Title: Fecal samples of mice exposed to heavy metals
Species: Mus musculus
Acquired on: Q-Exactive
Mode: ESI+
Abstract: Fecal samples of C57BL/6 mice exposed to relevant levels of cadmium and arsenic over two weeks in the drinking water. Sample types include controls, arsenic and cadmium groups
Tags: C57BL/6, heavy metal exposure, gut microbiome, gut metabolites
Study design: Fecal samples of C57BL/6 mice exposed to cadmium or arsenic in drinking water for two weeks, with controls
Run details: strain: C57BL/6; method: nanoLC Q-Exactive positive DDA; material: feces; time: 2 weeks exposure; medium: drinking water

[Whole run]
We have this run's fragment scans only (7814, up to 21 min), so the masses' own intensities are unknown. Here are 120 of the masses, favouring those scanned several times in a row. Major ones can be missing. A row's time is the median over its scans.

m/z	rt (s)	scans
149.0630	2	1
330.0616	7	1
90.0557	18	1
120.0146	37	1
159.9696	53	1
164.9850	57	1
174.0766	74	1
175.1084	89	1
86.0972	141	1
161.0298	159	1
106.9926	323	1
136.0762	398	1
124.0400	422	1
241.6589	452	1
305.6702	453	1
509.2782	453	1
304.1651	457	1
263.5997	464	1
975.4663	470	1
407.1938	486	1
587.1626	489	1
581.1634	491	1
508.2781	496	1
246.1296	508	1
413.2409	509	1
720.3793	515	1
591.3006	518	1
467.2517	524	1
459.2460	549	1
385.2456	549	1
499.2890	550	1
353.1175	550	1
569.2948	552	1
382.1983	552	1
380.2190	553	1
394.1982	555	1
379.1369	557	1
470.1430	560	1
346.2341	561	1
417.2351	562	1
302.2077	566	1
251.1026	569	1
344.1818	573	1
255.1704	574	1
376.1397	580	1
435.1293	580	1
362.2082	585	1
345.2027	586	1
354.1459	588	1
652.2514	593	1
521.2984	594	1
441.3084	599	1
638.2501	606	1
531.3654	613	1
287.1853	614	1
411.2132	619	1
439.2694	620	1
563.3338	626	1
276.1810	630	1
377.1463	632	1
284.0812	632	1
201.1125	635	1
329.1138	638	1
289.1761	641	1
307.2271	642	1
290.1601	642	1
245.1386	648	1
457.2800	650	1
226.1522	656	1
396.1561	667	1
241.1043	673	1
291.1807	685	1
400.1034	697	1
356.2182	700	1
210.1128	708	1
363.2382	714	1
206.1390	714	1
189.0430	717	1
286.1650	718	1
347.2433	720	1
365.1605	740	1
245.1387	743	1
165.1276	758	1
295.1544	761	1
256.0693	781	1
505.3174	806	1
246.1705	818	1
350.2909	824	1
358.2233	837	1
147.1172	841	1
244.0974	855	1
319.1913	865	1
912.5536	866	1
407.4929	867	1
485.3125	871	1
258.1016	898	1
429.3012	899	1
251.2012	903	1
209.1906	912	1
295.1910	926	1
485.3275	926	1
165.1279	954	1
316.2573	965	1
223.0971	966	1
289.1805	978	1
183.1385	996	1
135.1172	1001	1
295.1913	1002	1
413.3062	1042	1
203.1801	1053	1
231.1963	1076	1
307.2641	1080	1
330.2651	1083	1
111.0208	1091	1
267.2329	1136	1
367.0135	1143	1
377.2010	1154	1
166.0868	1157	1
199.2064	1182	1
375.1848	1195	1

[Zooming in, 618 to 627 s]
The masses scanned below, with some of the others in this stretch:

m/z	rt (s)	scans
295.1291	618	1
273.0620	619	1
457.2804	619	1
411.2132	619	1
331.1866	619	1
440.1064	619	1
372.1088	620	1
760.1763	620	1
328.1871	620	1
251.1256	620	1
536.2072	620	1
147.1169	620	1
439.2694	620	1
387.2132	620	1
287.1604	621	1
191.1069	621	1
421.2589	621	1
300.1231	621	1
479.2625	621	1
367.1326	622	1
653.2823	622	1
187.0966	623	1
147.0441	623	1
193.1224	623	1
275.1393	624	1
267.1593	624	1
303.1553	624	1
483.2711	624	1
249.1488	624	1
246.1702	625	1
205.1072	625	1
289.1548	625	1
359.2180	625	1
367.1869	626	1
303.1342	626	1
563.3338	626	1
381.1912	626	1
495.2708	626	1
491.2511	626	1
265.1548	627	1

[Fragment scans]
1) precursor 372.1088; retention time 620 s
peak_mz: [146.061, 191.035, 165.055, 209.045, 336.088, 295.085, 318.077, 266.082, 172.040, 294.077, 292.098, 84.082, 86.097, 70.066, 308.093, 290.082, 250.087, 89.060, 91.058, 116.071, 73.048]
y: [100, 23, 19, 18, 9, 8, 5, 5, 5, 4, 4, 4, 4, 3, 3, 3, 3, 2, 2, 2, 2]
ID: Assigned product ions: 191.035 C10H7O4+, 165.055 C9H9O3+, 146.061 C9H8NO+. Likely formula C19H17NO7 ([M+H]+, ion C19H18NO7+). Confidence 0.80.

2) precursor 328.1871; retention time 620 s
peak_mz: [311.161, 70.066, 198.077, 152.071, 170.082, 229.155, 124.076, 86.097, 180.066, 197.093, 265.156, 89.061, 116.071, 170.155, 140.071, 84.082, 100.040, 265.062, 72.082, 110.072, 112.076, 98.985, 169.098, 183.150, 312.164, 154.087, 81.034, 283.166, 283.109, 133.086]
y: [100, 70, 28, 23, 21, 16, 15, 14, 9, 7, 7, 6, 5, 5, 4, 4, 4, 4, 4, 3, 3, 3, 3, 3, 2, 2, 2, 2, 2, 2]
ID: Ion formula C15H26N3O5+; adduct and structure open. Confidence 0.92.

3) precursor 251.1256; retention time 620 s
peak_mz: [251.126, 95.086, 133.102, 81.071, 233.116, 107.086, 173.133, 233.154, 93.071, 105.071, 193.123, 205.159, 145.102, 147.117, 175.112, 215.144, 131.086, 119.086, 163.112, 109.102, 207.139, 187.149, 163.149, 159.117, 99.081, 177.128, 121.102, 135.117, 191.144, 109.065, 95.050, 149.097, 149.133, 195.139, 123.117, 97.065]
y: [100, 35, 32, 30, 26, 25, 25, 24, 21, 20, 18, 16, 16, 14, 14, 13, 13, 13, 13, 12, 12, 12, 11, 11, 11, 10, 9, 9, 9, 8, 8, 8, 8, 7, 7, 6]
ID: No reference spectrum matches. No formula scored well. Losses from the precursor: H2O to 233.116. Low-mass fragments fit 109.102 C8H13+, 107.086 C8H11+, 95.086 C7H11+, 93.071 C7H9+, 81.071 C6H9+.

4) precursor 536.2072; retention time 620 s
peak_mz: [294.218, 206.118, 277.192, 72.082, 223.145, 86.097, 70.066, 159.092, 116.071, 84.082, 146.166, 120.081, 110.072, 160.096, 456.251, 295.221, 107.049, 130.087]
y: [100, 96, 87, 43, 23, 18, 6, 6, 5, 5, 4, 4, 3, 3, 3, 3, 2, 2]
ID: Likely formula C25H33N3O8S ([M+H]+, ion C25H34N3O8S+). Confidence 0.82.

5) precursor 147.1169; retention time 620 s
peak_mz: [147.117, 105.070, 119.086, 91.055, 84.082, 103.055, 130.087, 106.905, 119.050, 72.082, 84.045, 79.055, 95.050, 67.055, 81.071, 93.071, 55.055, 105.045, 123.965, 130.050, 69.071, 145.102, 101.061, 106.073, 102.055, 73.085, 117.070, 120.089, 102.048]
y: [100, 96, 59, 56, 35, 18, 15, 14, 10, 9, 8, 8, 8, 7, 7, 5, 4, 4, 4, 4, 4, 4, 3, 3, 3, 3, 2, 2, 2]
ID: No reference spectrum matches. No formula scored well. Losses from the precursor: C2H4 to 119.086, C3H6 to 105.070, C4H8 to 91.055. Low-mass fragments fit 119.086 C9H11+, 105.070 C8H9+, 103.055 C8H7+, 91.055 C7H7+, 79.055 C6H7+.

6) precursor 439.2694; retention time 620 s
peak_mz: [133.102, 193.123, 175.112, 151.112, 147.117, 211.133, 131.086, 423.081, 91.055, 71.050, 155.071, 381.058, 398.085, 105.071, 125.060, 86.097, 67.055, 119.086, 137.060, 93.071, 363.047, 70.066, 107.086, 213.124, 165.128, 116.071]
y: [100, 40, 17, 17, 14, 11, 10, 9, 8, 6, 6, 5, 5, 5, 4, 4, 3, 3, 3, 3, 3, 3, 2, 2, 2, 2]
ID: Ion formula probably C24H39O7+. Another ion of the same compound would help confirm this. Confidence 0.75.

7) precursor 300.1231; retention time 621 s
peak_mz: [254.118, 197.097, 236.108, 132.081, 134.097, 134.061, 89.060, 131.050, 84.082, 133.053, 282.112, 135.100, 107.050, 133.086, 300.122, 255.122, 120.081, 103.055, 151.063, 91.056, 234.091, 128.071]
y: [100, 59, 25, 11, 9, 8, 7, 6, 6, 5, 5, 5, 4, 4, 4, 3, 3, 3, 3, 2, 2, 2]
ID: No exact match. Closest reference: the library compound, O=C(O)C(Cc1ccc(O)cc1)NC(C(=O)O)c1ccccc1 ([M+H]+ 316.1179), shifted by -15.9949 (-O). That gives C17H17NO4 ([M+H]+). Reads as one oxygen fewer (a deoxy form). Treat the relationship as a lead only.

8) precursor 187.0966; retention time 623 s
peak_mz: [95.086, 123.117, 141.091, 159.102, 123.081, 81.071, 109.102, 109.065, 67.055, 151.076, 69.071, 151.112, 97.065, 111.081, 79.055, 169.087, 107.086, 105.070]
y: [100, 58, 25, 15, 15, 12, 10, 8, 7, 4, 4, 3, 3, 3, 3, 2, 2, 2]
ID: Likely formula C9H14O4 ([M+H]+, ion C9H15O4+). Confidence 0.79.

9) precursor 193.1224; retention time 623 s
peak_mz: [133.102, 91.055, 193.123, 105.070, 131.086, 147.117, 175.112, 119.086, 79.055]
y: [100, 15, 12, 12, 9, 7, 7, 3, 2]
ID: Fragment formulas: 133.102 C10H13+, 131.086 C10H11+, 105.070 C8H9+, 91.055 C7H7+. Ion formula C12H17O2+; adduct and structure open. Confidence 1.00.

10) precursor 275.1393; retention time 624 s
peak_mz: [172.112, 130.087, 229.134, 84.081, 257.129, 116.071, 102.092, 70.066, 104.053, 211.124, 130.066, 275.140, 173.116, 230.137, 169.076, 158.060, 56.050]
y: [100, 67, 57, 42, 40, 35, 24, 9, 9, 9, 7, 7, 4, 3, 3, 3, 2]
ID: Assigned ions: 172.112 C12H14N+, 130.087 C6H12NO2+. Likely formula C15H18N2O3 ([M+H]+, ion C15H19N2O3+). Confidence 0.99.
Chance of each structure for C15H18N2O3 [M+H]+: CC(C)C(NCC(=O)c1c[nH]c2ccccc12)C(=O)O (in silico): 12%; none of these: 88%

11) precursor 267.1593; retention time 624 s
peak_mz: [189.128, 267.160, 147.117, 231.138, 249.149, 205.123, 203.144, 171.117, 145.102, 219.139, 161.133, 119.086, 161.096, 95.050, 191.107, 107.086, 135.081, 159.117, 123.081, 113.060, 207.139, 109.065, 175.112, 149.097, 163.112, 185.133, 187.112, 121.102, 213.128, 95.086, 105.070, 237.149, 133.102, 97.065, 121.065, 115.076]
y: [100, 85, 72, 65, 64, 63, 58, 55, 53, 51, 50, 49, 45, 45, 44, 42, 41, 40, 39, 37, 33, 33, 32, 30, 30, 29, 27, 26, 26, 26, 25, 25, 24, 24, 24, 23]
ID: Fragments: 249.149 C15H21O3+, 231.138 C15H19O2+, 205.123 C13H17O2+, 203.144 C14H19O+, 189.128 C13H17O+, 147.117 C11H15+. Ion formula C15H23O4+; adduct and structure open. Confidence 1.00.

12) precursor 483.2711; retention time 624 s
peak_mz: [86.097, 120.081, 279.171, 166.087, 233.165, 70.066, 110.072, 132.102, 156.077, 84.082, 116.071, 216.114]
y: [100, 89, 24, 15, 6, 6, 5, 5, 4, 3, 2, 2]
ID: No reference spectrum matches. No formula scored well. Low-mass fragments fit 120.081 C8H10N+, 86.097 C5H12N+, 70.066 C4H8N+.

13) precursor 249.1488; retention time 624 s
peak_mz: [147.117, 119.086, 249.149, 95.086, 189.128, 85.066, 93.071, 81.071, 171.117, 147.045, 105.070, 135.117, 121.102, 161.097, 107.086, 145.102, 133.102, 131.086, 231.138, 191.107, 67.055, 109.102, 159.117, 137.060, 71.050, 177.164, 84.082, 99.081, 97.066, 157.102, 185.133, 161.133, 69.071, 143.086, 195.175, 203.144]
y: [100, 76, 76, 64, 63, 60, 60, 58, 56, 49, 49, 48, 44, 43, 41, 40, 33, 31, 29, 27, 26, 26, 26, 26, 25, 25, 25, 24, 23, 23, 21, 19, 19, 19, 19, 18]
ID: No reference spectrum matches. No formula scored well. Losses from the precursor: H2O to 231.138, CH2O2 to 203.144, C2H4O2 to 189.128, CH2O2 + H2O to 185.133. Low-mass fragments fit 147.117 C11H15+, 119.086 C9H11+, 95.086 C7H11+, 93.071 C7H9+, 85.066 C5H9O+.

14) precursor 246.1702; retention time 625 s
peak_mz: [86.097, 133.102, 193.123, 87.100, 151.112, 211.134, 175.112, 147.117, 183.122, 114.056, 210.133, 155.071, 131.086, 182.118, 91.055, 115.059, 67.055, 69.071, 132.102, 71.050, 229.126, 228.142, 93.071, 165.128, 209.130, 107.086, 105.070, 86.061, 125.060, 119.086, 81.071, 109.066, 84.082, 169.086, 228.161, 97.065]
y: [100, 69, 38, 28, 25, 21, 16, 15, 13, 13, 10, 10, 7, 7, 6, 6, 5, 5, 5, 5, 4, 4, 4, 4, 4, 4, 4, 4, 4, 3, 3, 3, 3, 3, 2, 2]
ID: Ion formula C12H24NO4+; adduct and structure open. Confidence 0.99.

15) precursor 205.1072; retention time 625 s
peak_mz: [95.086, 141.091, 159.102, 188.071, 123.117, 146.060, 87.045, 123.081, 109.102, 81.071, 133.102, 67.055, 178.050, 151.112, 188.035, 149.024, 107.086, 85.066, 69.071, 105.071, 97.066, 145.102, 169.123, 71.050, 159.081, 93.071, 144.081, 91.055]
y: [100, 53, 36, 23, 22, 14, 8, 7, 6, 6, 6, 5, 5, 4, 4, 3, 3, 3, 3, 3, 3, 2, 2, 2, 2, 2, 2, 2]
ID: Assigned ions: 141.091 C8H13O2+, 95.086 C7H11+. Likely formula C9H16O5 ([M+H]+, ion C9H17O5+). Confidence 1.00.

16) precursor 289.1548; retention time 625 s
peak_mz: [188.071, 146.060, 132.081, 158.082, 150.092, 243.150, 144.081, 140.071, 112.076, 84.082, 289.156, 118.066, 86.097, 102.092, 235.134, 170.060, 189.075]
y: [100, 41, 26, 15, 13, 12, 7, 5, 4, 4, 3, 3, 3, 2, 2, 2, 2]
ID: Fragments: 188.071 C11H10NO2+, 146.060 C9H8NO+, 132.081 C9H10N+. Likely formula C16H20N2O3 ([M+H]+, ion C16H21N2O3+). Confidence 0.96.

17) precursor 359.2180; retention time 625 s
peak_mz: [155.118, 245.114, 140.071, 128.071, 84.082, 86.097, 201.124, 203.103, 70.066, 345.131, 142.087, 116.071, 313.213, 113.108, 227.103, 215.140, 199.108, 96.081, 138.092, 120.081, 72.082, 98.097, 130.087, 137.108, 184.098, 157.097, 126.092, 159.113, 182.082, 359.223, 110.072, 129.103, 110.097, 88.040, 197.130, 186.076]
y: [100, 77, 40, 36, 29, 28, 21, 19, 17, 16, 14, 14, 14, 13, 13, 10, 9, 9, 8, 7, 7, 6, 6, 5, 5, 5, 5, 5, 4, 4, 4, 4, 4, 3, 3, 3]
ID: Likely formula C17H30N2O6 ([M+H]+, ion C17H31N2O6+). Confidence 0.96. Likely class: Carboxylic acids and derivatives.

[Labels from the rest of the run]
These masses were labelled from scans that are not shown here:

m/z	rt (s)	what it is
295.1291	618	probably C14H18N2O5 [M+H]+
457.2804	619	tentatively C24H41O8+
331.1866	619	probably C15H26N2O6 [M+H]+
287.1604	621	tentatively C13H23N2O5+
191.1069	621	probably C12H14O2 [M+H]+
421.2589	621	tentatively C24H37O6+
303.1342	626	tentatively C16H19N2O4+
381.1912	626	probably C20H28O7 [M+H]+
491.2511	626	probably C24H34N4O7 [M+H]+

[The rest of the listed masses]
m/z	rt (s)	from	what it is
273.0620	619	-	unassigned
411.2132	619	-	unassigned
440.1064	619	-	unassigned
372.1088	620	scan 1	probably C19H17NO7 [M+H]+
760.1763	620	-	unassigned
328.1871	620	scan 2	C15H26N3O5+
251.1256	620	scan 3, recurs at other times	unassigned (perhaps background, or a peak's tail)
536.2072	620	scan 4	probably C25H33N3O8S [M+H]+
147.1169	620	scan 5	unassigned
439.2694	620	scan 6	tentatively C24H39O7+
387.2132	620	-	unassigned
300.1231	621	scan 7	probably C17H17NO4 [M+H]+
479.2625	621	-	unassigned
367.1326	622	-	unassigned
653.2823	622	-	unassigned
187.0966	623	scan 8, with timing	probably [M+H-H2O]+ of the molecule that gives 205.1072 (C9H16O5)
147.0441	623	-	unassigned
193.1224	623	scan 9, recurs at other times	C12H17O2+ (perhaps background, or a peak's tail)
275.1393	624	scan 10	probably C15H18N2O3 [M+H]+
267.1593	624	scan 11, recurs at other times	C15H23O4+ (perhaps background, or a peak's tail)
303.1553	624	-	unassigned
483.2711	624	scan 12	unassigned
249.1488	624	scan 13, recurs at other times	unassigned (perhaps background, or a peak's tail)
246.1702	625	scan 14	C12H24NO4+
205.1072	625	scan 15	probably C9H16O5 [M+H]+
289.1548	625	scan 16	probably C16H20N2O3 [M+H]+
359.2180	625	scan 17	probably C17H30N2O6 [M+H]+
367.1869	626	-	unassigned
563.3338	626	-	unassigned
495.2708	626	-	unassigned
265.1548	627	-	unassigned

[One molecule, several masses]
- At 625 s, 2 masses probably come from one molecule, C9H16O5: 205.1072 [M+H]+ and 187.0966 [M+H-H2O]+.